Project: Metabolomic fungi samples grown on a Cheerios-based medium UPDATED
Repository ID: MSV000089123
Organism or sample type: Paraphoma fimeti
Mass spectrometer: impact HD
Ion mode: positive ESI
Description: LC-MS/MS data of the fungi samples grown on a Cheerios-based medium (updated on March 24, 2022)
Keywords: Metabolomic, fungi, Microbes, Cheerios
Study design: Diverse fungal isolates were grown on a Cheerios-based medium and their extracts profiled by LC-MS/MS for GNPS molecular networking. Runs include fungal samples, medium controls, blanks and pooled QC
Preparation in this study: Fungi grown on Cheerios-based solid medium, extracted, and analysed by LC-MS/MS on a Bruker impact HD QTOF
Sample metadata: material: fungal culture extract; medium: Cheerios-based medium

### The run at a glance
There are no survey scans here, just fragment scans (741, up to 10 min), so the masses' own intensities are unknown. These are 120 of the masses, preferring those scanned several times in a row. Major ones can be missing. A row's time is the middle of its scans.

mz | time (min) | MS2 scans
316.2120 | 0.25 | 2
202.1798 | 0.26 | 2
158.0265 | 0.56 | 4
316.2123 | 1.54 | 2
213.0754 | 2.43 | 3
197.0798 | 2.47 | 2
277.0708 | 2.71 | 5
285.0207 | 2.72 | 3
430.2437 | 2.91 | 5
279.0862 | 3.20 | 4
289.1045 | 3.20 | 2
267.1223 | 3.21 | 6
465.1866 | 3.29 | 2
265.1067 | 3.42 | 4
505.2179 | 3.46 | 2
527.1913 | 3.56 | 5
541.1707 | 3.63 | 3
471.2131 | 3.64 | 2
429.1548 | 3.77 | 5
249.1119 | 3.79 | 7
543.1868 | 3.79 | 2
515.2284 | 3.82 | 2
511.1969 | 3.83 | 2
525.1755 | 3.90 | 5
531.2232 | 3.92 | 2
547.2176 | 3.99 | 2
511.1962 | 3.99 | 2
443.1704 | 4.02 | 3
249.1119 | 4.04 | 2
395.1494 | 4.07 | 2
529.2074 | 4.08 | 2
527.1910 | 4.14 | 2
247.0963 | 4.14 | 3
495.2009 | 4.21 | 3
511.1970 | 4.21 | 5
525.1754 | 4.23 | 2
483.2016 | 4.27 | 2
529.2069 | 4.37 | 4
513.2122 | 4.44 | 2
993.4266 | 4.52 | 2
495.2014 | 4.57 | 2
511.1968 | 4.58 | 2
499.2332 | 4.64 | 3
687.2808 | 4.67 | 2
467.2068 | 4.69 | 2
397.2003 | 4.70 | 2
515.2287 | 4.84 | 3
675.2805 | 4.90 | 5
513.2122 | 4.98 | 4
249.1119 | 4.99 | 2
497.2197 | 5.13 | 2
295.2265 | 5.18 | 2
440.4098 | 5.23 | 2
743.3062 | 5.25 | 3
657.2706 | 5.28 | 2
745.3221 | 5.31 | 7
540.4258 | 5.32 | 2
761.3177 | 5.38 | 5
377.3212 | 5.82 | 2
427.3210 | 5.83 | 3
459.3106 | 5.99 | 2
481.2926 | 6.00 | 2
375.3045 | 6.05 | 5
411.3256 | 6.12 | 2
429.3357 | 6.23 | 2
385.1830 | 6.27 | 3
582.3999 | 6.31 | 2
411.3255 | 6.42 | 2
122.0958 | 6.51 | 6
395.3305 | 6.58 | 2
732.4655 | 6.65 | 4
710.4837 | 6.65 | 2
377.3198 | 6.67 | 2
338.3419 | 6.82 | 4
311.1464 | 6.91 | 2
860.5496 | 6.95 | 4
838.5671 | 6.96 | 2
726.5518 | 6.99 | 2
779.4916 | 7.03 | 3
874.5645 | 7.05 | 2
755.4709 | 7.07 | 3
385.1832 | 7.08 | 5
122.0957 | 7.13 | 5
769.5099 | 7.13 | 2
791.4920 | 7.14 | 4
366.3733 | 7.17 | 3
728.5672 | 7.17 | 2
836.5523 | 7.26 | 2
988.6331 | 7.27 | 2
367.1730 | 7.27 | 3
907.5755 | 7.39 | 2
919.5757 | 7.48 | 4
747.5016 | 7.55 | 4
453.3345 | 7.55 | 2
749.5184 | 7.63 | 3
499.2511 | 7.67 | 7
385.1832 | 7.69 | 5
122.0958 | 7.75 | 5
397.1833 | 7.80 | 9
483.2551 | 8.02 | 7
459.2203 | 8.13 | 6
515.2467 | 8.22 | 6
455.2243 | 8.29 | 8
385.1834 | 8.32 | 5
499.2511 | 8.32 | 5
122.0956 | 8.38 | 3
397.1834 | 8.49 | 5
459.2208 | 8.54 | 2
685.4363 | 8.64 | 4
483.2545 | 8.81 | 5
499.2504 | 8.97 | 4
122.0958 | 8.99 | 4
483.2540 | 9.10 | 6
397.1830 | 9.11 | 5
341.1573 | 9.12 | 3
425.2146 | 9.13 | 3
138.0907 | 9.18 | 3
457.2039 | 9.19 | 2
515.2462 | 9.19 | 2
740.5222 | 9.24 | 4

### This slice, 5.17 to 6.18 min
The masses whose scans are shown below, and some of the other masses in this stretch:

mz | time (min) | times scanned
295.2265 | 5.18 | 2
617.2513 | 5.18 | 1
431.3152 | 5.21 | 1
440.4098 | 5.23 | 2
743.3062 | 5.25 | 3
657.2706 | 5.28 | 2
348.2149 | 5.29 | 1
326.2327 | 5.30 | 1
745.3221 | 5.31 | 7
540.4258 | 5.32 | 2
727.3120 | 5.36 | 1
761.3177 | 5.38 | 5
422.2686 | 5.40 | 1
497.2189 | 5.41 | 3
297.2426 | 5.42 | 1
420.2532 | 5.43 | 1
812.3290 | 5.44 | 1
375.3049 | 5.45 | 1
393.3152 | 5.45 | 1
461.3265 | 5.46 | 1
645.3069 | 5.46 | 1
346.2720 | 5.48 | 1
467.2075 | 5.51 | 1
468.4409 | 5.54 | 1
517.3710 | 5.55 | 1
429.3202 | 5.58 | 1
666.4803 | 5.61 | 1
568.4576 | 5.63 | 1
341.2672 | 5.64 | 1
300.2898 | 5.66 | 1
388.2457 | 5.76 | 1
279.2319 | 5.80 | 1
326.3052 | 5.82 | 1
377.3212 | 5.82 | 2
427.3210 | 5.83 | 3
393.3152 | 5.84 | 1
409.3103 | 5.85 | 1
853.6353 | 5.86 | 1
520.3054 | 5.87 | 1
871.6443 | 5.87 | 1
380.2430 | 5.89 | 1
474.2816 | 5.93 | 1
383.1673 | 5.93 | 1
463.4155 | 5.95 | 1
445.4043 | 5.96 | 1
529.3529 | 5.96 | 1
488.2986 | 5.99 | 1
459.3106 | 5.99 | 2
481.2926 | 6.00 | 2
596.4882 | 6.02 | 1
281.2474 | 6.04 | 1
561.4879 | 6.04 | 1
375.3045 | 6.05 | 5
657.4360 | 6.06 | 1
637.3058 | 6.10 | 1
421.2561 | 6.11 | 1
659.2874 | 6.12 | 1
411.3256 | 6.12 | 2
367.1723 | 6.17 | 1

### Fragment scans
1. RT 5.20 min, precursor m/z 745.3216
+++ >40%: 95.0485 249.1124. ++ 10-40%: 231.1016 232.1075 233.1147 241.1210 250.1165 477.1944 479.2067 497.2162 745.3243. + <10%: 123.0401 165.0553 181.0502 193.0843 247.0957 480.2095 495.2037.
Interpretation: C42H49O12+; most likely C42H48O12 as [M+H]+. No structure assigned. Confidence 0.90.
Peak formulas, by exact mass:
- 745.3243 = precursor
- 497.2162 = C28H33O8+
- 479.2067 = C28H31O7+
- 477.1944 = C21H33O12+
- 249.1124 = C14H17O4+
- 247.0957 = C14H15O4+
- 241.1210 = C16H17O2+
- 233.1147 = C14H17O3+
- 232.1075 = C14H16O3+•
- 231.1016 = C14H15O3+
- 193.0843 = C11H13O3+
- 181.0502 = C9H9O4+
- 95.0485 = C6H7O+

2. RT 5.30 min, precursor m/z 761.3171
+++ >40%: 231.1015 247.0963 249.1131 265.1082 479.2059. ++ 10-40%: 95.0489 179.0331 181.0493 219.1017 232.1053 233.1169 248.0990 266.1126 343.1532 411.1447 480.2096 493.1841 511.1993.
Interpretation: C42H49O13+; most likely C42H48O13 as [M+H]+. No structure assigned. Confidence 0.82.
Ranked candidates for C42H48O13 [M+H]+:
- trisorbicillinone A, CC=CC=CC(O)=C1C(=O)C2(C)C(=O)C(C)(O)C1C(C(=O)C1=C(O)C3(C)C4C(=C(O)C=CC=CC)C(=O)C(C)=C(O)C4(C)OC3(O)C(C)(O)C1=O)C2C=CC 0.07
- CC=CC=CC(O)=C1C(=O)C(C)(O)C2(O)OC3(C)C(O)=C(C)C(=O)C(=C(O)C=CC4C(C)C5C(=C(O)C=CC=CC)C(=O)C4(C)C(=O)C5(C)O)C3C2(C)C1=O 0.03
- not listed 0.90
Peak formulas, by exact mass:
- 493.1841 = C28H29O8+
- 479.2059 = C28H31O7+
- 411.1447 = C23H23O7+
- 343.1532 = C20H23O5+
- 249.1131 = C14H17O4+
- 247.0963 = C14H15O4+
- 233.1169 = C14H17O3+
- 231.1015 = C14H15O3+
- 219.1017 = C13H15O3+
- 181.0493 = C9H9O4+
- 179.0331 = C9H7O4+
- 95.0489 = C6H7O+

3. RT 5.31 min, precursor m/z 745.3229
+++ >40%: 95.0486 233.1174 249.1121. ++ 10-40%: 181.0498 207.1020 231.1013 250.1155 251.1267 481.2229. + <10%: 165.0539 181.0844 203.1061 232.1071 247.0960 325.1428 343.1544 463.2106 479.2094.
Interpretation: C42H49O12+; most likely C42H48O12 as [M+H]+. No structure assigned. Confidence 0.90.
Peak formulas, by exact mass:
- 479.2094 = C21H35O12+
- 463.2106 = C28H31O6+
- 343.1544 = C20H23O5+
- 325.1428 = C20H21O4+
- 251.1267 = C14H19O4+
- 249.1121 = C14H17O4+
- 247.0960 = C14H15O4+
- 233.1174 = C14H17O3+
- 231.1013 = C14H15O3+
- 207.1020 = C12H15O3+
- 203.1061 = C13H15O2+
- 181.0844 = C10H13O3+
- 181.0498 = C9H9O4+
- 165.0539 = C9H9O3+
- 95.0486 = C6H7O+

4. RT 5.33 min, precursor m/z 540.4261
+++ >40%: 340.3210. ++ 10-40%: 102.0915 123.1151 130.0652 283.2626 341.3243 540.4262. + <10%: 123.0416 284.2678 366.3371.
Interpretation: C31H58NO6+; most likely C31H57NO6 as [M+H]+. No structure assigned. Confidence 0.79. Likely class: Fatty Acyls.
Ranked candidates for C31H57NO6 [M+H]+:
- CCCCCCCCCCCCCCCC(=O)OCCN1C(C)(C)CC(OC(=O)CCC(=O)O)CC1(C)C (in silico) 0.23
- not listed 0.77
Peak formulas, by exact mass:
- 540.4262 = precursor
- 366.3371 = C23H44NO2+
- 340.3210 = C21H42NO2+
- 283.2626 = C18H35O2+
- 130.0652 = C9H8N+
- 102.0915 = C5H12NO+

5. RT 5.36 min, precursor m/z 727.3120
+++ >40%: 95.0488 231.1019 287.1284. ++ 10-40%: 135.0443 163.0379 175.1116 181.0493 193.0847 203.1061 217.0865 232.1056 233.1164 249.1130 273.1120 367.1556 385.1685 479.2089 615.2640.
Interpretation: Elutes with scan 1, and together they fit one molecule, C42H48O12, as [M+H]+ there and [M+H-H2O]+ here. That would make the ion C42H47O11+.
Peak formulas, by exact mass:
- 385.1685 = C15H29O11+
- 287.1284 = C17H19O4+
- 273.1120 = C16H17O4+
- 249.1130 = C14H17O4+
- 233.1164 = C14H17O3+
- 231.1019 = C14H15O3+
- 217.0865 = C13H13O3+
- 203.1061 = C13H15O2+
- 193.0847 = C11H13O3+
- 181.0493 = C9H9O4+
- 175.1116 = C12H15O+
- 163.0379 = C9H7O3+
- 135.0443 = C8H7O2+
- 95.0488 = C6H7O+

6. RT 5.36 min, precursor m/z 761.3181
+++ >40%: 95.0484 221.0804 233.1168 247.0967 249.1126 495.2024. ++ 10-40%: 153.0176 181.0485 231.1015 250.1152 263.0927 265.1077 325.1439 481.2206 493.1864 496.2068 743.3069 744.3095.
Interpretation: C42H49O13+; most likely C42H48O13 as [M+H]+. No structure assigned. Confidence 0.85. Likely class: Organooxygen compounds.
Ranked candidates for C42H48O13 [M+H]+:
- trisorbicillinone A, CC=CC=CC(O)=C1C(=O)C2(C)C(=O)C(C)(O)C1C(C(=O)C1=C(O)C3(C)C4C(=C(O)C=CC=CC)C(=O)C(C)=C(O)C4(C)OC3(O)C(C)(O)C1=O)C2C=CC 0.07
- CC=CC=CC(O)=C1C(=O)C(C)(O)C2(O)OC3(C)C(O)=C(C)C(=O)C(=C(O)C=CC4C(C)C5C(=C(O)C=CC=CC)C(=O)C4(C)C(=O)C5(C)O)C3C2(C)C1=O 0.03
- not listed 0.90
Peak formulas, by exact mass:
- 743.3069 = C42H47O12+ (loss of H2O)
- 481.2206 = C28H33O7+
- 325.1439 = C20H21O4+
- 265.1077 = C14H17O5+
- 249.1126 = C14H17O4+
- 247.0967 = C14H15O4+
- 233.1168 = C14H17O3+
- 231.1015 = C14H15O3+
- 221.0804 = C12H13O4+
- 181.0485 = C9H9O4+
- 153.0176 = C7H5O4+
- 95.0484 = C6H7O+

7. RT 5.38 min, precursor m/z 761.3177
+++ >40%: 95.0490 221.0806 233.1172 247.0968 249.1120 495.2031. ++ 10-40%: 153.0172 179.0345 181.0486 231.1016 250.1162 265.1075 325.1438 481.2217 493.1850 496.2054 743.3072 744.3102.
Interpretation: C42H49O13+; most likely C42H48O13 as [M+H]+. No structure assigned. Confidence 0.85. Likely class: Organooxygen compounds.
Ranked candidates for C42H48O13 [M+H]+:
- trisorbicillinone A, CC=CC=CC(O)=C1C(=O)C2(C)C(=O)C(C)(O)C1C(C(=O)C1=C(O)C3(C)C4C(=C(O)C=CC=CC)C(=O)C(C)=C(O)C4(C)OC3(O)C(C)(O)C1=O)C2C=CC 0.07
- CC=CC=CC(O)=C1C(=O)C(C)(O)C2(O)OC3(C)C(O)=C(C)C(=O)C(=C(O)C=CC4C(C)C5C(=C(O)C=CC=CC)C(=O)C4(C)C(=O)C5(C)O)C3C2(C)C1=O 0.03
- not listed 0.90
Peak formulas, by exact mass:
- 743.3072 = C42H47O12+ (loss of H2O)
- 493.1850 = C28H29O8+
- 481.2217 = C28H33O7+
- 325.1438 = C20H21O4+
- 265.1075 = C14H17O5+
- 249.1120 = C14H17O4+
- 247.0968 = C14H15O4+
- 233.1172 = C14H17O3+
- 231.1016 = C14H15O3+
- 221.0806 = C12H13O4+
- 181.0486 = C9H9O4+
- 179.0345 = C9H7O4+
- 153.0172 = C7H5O4+
- 95.0490 = C6H7O+

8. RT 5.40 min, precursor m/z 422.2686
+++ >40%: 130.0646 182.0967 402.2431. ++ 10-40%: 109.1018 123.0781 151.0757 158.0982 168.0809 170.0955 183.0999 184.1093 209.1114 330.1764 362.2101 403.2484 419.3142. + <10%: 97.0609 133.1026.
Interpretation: C27H36NO3+; most likely C27H35NO3 as [M+H]+. No structure assigned. Confidence 0.76.
Ranked candidates for C27H35NO3 [M+H]+:
- CC(C)(O)C1CC2OC23C(CCC2(C)C3CCC3Cc4c([nH]c5ccccc45)C32C)O1 0.31
- beta-PC-M6, CC(C)(O)C1OC2CCC3(C)C(CCC4Cc5c([nH]c6ccccc56)C43C)C2=CC1O 0.10
- CC1(C)OC23CCC4(C)C(O)(CCC5Cc6c([nH]c7ccccc67)C54C)C2CCC1O3 0.06
- CC1C(C(C)(C)O)OC2CCC3(C)C(CC4Cc5c([nH]c6ccccc56)C43C)C23OC13 0.05
- not listed 0.48
Peak formulas, by exact mass:
- 362.2101 = C24H28NO2+ (loss of C3H8O)
- 182.0967 = C13H12N+
- 170.0955 = C12H12N+
- 168.0809 = C12H10N+
- 151.0757 = C9H11O2+
- 130.0646 = C9H8N+
- 109.1018 = C8H13+

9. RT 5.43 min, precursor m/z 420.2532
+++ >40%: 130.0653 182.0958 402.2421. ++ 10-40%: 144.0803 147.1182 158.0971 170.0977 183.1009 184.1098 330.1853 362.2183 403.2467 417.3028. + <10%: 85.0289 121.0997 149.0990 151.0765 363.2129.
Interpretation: C27H34NO3+; most likely C27H33NO3 as [M+H]+. No structure assigned. Confidence 0.93.
Ranked candidates for C27H33NO3 [M+H]+:
- 13-Desoxypaxilline, CC(C)(O)C1OC2CCC3(C)C(CCC4Cc5c([nH]c6ccccc56)C43C)C2=CC1=O 0.16
- CC(C)C1OC2CCC3(C)C(O)(CCC4Cc5c([nH]c6ccccc56)C43C)C2=CC1=O (in silico) 0.04
- not listed 0.80
Peak formulas, by exact mass:
- 402.2421 = C27H32NO2+ (loss of H2O)
- 330.1853 = C23H24NO+ (loss of C4H10O2)
- 182.0958 = C13H12N+
- 144.0803 = C10H10N+
- 130.0653 = C9H8N+
- 121.0997 = C9H13+
- 85.0289 = C4H5O2+

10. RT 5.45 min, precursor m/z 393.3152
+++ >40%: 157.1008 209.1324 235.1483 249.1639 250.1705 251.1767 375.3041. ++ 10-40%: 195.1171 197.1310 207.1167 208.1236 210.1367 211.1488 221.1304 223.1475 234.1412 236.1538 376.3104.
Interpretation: Tentative composition C28H41O+. Confidence 0.86.
Peak formulas, by exact mass:
- 375.3041 = C28H39+ (loss of H2O)
- 251.1767 = C19H23+
- 250.1705 = C19H22+•
- 249.1639 = C19H21+
- 235.1483 = C18H19+
- 234.1412 = C18H18+•
- 223.1475 = C17H19+
- 221.1304 = C17H17+
- 211.1488 = C16H19+
- 209.1324 = C16H17+
- 208.1236 = C16H16+•
- 207.1167 = C16H15+
- 197.1310 = C15H17+
- 195.1171 = C15H15+
- 157.1008 = C12H13+

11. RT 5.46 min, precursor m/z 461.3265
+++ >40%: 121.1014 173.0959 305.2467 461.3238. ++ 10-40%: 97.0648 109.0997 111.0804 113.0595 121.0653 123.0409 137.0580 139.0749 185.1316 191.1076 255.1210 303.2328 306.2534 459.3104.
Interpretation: Tentative composition C28H45O5+. Confidence 0.83.
Peak formulas, by exact mass:
- 461.3238 = precursor
- 306.2534 = C20H34O2+•
- 305.2467 = C20H33O2+
- 303.2328 = C20H31O2+
- 255.1210 = C13H19O5+
- 185.1316 = C14H17+
- 173.0959 = C12H13O+
- 139.0749 = C8H11O2+
- 121.1014 = C9H13+
- 121.0653 = C8H9O+
- 113.0595 = C6H9O2+
- 111.0804 = C7H11O+
- 109.0997 = C8H13+
- 97.0648 = C6H9O+

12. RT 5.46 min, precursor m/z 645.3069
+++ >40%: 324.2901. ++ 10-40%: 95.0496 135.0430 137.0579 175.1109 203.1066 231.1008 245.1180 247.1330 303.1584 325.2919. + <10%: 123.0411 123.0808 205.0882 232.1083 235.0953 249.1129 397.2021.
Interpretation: Low-mass fragments fit 95.0496 C6H7O+.

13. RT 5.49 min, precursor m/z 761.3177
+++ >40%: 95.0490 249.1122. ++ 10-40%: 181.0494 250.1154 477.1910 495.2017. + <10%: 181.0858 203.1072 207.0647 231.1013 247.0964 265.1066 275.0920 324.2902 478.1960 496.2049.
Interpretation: Tentative composition C42H49O13+. A better scan would help confirm this. Confidence 0.76.
Peak formulas, by exact mass:
- 477.1910 = C28H29O7+
- 275.0920 = C15H15O5+
- 265.1066 = C14H17O5+
- 249.1122 = C14H17O4+
- 247.0964 = C14H15O4+
- 231.1013 = C14H15O3+
- 207.0647 = C11H11O4+
- 203.1072 = C13H15O2+
- 181.0858 = C10H13O3+
- 181.0494 = C9H9O4+
- 95.0490 = C6H7O+

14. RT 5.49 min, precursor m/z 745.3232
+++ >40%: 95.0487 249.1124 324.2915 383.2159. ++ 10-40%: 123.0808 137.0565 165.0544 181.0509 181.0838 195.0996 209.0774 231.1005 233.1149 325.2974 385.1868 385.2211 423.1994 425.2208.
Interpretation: C42H49O12+; most likely C42H48O12 as [M+H]+. No structure assigned. A better scan would help confirm this. Confidence 0.86.
Peak formulas, by exact mass:
- 423.1994 = C22H31O8+
- 385.2211 = C20H33O7+
- 385.1868 = C19H29O8+
- 249.1124 = C14H17O4+
- 233.1149 = C14H17O3+
- 231.1005 = C14H15O3+
- 195.0996 = C11H15O3+
- 165.0544 = C9H9O3+
- 95.0487 = C6H7O+

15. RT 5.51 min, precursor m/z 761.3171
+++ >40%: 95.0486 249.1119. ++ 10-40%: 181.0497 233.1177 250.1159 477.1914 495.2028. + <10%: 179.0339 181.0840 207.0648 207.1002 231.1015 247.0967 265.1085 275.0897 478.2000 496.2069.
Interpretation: C42H49O13+; most likely C42H48O13 as [M+H]+. No structure assigned. A better scan would help confirm this. Confidence 0.73.
Peak formulas, by exact mass:
- 275.0897 = C15H15O5+
- 249.1119 = C14H17O4+
- 247.0967 = C14H15O4+
- 233.1177 = C14H17O3+
- 231.1015 = C14H15O3+
- 207.1002 = C12H15O3+
- 207.0648 = C11H11O4+
- 181.0840 = C10H13O3+
- 181.0497 = C9H9O4+
- 179.0339 = C9H7O4+
- 95.0486 = C6H7O+

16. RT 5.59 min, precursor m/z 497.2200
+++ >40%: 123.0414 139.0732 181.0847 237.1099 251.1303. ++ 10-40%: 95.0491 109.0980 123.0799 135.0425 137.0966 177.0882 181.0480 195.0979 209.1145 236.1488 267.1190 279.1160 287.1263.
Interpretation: Tentative composition C28H33O8+. A better scan would help confirm this. Much of the strong signal is not assigned to this ion.

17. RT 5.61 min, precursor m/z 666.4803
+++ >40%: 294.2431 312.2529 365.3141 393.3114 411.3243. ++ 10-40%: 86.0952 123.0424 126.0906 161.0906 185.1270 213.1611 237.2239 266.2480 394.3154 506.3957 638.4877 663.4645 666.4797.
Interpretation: C35H64N5O7+; most likely C35H63N5O7 as [M+H]+. No structure assigned. Confidence 0.96.
Ranked candidates for C35H63N5O7 [M+H]+:
- CC(C)CCCCC(C)(C)CCCC1CC(=O)NCC(=O)NC(C(C)C)C(=O)NC(CC(C)C)C(=O)NC(C)C(=O)NC(C)C(=O)O1 0.15
- CCCCCCCC(C)CC(C)C1OC(=O)C(C)NC(=O)C(C)NC(=O)C(CC(C)C)NC(=O)C(C(C)C)NC(=O)CNC(=O)C1C (in silico) 0.07
- not listed 0.78
Peak formulas, by exact mass:
- 638.4877 = C34H64N5O6+ (loss of CO)
- 411.3243 = C28H43O2+
- 393.3114 = C23H41N2O3+
- 365.3141 = C22H41N2O2+
- 312.2529 = C18H34NO3+
- 294.2431 = C18H32NO2+
- 266.2480 = C17H32NO+
- 185.1270 = C9H17N2O2+
- 161.0906 = C6H13N2O3+
- 126.0906 = C7H12NO+
- 86.0952 = C5H12N+

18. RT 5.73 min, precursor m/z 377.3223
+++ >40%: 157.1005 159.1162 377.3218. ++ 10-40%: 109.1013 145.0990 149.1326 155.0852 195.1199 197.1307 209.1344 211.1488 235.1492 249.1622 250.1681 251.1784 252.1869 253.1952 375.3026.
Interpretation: Tentative composition C28H41+. A better scan would help confirm this. Confidence 0.75.
Peak formulas, by exact mass:
- 377.3218 = precursor
- 253.1952 = C19H25+
- 252.1869 = C19H24+•
- 251.1784 = C19H23+
- 249.1622 = C19H21+
- 211.1488 = C16H19+
- 197.1307 = C15H17+
- 159.1162 = C12H15+
- 157.1005 = C12H13+
- 155.0852 = C12H11+
- 149.1326 = C11H17+
- 109.1013 = C8H13+

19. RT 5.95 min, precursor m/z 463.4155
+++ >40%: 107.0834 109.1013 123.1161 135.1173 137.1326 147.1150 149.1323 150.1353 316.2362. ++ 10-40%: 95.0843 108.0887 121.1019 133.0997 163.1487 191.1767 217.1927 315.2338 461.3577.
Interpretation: Tentative composition C30H55O3+.

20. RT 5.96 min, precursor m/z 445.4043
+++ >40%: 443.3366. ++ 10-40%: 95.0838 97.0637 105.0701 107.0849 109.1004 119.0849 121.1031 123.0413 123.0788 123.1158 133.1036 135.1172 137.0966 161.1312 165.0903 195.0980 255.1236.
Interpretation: Tentative composition C30H53O2+.

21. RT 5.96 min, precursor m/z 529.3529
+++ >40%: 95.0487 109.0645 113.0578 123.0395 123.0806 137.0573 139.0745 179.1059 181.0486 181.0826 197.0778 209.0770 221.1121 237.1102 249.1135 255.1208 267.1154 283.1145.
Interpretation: Tentative composition C32H49O6+.

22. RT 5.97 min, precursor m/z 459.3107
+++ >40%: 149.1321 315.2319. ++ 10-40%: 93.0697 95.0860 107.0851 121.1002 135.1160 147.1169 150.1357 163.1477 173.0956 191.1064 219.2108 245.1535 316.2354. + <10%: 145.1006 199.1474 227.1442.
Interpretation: Tentatively Chaxine B, CC(C)C(C)C=CC(C)C1CCC2C(=CC(=O)OC3(C)CCC(O)CC3=O)C(=O)CCC21C or a related isomer (C28H42O5, [M+H]+). Confidence 0.50. Likely class: Prenol lipids.
Ranked candidates for C28H42O5 [M+H]+:
- Chaxine B, CC(C)C(C)C=CC(C)C1CCC2C(=CC(=O)OC3(C)CCC(O)CC3=O)C(=O)CCC21C 0.41
- CC(C)C(C)C=CC(C)C1CCC2C(=CC(=O)OC3CCC(C)(O)C(=O)C3)C(=O)CCC21C 0.16
- not listed 0.43
Peak formulas, by exact mass:
- 315.2319 = C21H31O2+
- 245.1535 = C16H21O2+
- 219.2108 = C16H27+
- 199.1474 = C15H19+
- 191.1064 = C12H15O2+
- 173.0956 = C12H13O+
- 163.1477 = C12H19+
- 149.1321 = C11H17+
- 147.1169 = C11H15+
- 145.1006 = C11H13+
- 135.1160 = C10H15+
- 121.1002 = C9H13+
- 107.0851 = C8H11+
- 95.0860 = C7H11+
- 93.0697 = C7H9+

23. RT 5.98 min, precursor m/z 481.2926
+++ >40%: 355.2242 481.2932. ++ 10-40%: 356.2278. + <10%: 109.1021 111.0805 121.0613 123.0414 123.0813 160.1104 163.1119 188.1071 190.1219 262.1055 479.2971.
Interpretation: Appears at about the same time as scan 22, and the two masses fit one molecule, C28H42O5, as [M+H]+ there and [M+Na]+ here. That would make the ion C28H42NaO5+.
Ranked candidates for C28H42O5 [M+Na]+:
- Chaxine B, CC(C)C(C)C=CC(C)C1CCC2C(=CC(=O)OC3(C)CCC(O)CC3=O)C(=O)CCC21C 0.17
- not listed 0.83
Peak formulas, by exact mass:
- 481.2932 = precursor
- 163.1119 = C11H15O+
- 121.0613 = C6H10NaO+
- 111.0805 = C7H11O+

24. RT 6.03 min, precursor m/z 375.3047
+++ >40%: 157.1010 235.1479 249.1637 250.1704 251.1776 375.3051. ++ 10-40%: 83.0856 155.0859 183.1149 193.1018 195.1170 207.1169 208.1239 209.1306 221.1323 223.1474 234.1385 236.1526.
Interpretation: Tentative composition C28H39+. A better scan would help confirm this. Confidence 0.76.
Peak formulas, by exact mass:
- 375.3051 = precursor
- 251.1776 = C19H23+
- 250.1704 = C19H22+•
- 249.1637 = C19H21+
- 235.1479 = C18H19+
- 234.1385 = C18H18+•
- 223.1474 = C17H19+
- 221.1323 = C17H17+
- 209.1306 = C16H17+
- 208.1239 = C16H16+•
- 207.1169 = C16H15+
- 195.1170 = C15H15+
- 193.1018 = C15H13+
- 183.1149 = C14H15+
- 157.1010 = C12H13+
- 155.0859 = C12H11+
- 83.0856 = C6H11+

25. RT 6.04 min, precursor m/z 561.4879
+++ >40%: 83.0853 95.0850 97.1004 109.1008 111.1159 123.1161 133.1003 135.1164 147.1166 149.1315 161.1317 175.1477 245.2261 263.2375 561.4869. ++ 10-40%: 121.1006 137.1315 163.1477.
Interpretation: Composition C36H65O4+; not identified further. Confidence 1.00. Likely class: Fatty Acyls.
Peak formulas, by exact mass:
- 561.4869 = precursor
- 263.2375 = C18H31O+
- 245.2261 = C18H29+
- 175.1477 = C13H19+
- 163.1477 = C12H19+
- 161.1317 = C12H17+
- 149.1315 = C11H17+
- 147.1166 = C11H15+
- 137.1315 = C10H17+
- 135.1164 = C10H15+
- 133.1003 = C10H13+
- 123.1161 = C9H15+
- 121.1006 = C9H13+
- 111.1159 = C8H15+
- 109.1008 = C8H13+
- 97.1004 = C7H13+
- 95.0850 = C7H11+
- 83.0853 = C6H11+

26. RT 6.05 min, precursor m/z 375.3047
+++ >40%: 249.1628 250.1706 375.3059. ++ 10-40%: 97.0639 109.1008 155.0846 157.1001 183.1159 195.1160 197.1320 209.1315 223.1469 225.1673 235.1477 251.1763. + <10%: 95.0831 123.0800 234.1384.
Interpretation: Tentative composition C28H39+. Confidence 0.78.
Peak formulas, by exact mass:
- 375.3059 = precursor
- 250.1706 = C19H22+•
- 249.1628 = C19H21+
- 235.1477 = C18H19+
- 234.1384 = C18H18+•
- 223.1469 = C17H19+
- 209.1315 = C16H17+
- 197.1320 = C15H17+
- 195.1160 = C15H15+
- 183.1159 = C14H15+
- 157.1001 = C12H13+
- 155.0846 = C12H11+
- 109.1008 = C8H13+

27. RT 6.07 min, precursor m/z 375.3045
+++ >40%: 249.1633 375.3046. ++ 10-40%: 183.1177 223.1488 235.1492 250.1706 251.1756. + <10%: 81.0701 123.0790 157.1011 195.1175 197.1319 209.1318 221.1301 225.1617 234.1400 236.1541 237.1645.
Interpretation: Tentative composition C28H39+. A better scan would help confirm this. Confidence 0.76.
Peak formulas, by exact mass:
- 375.3046 = precursor
- 250.1706 = C19H22+•
- 249.1633 = C19H21+
- 237.1645 = C18H21+
- 234.1400 = C18H18+•
- 225.1617 = C17H21+
- 223.1488 = C17H19+
- 221.1301 = C17H17+
- 209.1318 = C16H17+
- 197.1319 = C15H17+
- 195.1175 = C15H15+
- 157.1011 = C12H13+
- 81.0701 = C6H9+

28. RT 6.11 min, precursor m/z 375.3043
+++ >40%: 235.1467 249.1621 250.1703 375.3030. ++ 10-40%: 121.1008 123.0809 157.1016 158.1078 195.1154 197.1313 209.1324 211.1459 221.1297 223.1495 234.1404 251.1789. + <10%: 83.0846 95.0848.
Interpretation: Tentative composition C28H39+. Confidence 0.78.
Peak formulas, by exact mass:
- 375.3030 = precursor
- 251.1789 = C19H23+
- 250.1703 = C19H22+•
- 249.1621 = C19H21+
- 235.1467 = C18H19+
- 234.1404 = C18H18+•
- 211.1459 = C16H19+
- 209.1324 = C16H17+
- 197.1313 = C15H17+
- 195.1154 = C15H15+
- 157.1016 = C12H13+
- 121.1008 = C9H13+
- 95.0848 = C7H11+
- 83.0846 = C6H11+

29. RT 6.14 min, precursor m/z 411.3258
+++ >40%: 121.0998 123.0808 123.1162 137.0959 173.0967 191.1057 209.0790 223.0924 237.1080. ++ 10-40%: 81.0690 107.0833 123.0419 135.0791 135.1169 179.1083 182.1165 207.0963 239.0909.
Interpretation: Tentative composition C28H43O2+.

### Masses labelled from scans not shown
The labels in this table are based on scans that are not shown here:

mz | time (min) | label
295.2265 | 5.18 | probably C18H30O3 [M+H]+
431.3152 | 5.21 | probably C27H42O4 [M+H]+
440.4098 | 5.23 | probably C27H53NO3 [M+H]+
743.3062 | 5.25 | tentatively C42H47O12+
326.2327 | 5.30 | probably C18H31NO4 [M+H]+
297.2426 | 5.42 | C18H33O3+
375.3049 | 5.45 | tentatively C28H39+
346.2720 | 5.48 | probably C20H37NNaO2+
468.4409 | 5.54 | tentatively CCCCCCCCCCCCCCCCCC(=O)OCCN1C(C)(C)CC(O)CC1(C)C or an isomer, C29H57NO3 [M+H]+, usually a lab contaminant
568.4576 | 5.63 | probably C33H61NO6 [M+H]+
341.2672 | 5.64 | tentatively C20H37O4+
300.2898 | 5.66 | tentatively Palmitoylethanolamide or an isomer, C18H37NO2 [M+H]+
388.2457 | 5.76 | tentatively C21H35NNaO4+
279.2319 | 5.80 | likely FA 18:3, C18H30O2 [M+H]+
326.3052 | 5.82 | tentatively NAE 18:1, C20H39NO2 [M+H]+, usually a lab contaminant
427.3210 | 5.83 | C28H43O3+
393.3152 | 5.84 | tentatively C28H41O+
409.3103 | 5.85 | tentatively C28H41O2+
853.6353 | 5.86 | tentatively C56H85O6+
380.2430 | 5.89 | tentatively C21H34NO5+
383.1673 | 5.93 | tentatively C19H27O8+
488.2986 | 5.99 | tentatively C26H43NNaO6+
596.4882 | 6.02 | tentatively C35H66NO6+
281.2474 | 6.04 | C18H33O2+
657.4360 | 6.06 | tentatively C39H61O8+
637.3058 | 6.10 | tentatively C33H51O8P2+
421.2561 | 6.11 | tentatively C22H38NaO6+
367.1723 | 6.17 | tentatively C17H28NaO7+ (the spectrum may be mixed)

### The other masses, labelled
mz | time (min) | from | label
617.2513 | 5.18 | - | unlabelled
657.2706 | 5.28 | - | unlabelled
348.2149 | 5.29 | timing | probably [M+Na]+ of the molecule that gives 326.2327 (C18H31NO4)
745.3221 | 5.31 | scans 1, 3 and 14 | probably C42H48O12 [M+H]+
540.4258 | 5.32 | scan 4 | probably C31H57NO6 [M+H]+
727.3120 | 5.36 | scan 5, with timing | probably [M+H-H2O]+ of the molecule that gives 745.3221 (C42H48O12)
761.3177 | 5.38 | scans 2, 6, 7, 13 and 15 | probably C42H48O13 [M+H]+
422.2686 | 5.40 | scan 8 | probably C27H35NO3 [M+H]+
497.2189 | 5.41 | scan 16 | tentatively C28H33O8+ (the spectrum may be mixed)
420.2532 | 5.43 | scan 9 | probably C27H33NO3 [M+H]+
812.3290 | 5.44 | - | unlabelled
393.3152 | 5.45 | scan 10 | tentatively C28H41O+
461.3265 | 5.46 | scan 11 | tentatively C28H45O5+
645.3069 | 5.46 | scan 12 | unlabelled
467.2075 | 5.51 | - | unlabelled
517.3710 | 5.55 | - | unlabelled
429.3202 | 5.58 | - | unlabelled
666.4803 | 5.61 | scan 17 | probably C35H63N5O7 [M+H]+
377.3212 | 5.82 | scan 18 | tentatively C28H41+
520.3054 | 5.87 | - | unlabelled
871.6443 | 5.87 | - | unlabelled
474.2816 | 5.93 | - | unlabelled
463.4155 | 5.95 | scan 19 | tentatively C30H55O3+
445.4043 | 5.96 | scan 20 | tentatively C30H53O2+
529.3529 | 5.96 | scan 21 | tentatively C32H49O6+
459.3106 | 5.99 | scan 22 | tentatively Chaxine B or an isomer, C28H42O5 [M+H]+
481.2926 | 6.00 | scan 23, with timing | probably [M+Na]+ of the molecule that gives 459.3106 (tentatively Chaxine B or an isomer)
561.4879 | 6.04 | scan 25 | C36H65O4+
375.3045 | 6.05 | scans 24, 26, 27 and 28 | tentatively C28H39+
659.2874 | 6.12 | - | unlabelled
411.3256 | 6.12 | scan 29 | tentatively C28H43O2+

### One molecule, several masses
- At 5.30 min, 2 masses probably come from one molecule, C18H31NO4: 326.2327 [M+H]+ and 348.2149 [M+Na]+.
- At 5.31 min, 2 masses probably come from one molecule, C42H48O12: 745.3221 [M+H]+ and 727.3120 [M+H-H2O]+.
- At 5.99 min, 2 masses probably come from one molecule, tentatively Chaxine B or an isomer (C28H42O5): 459.3106 [M+H]+ and 481.2926 [M+Na]+.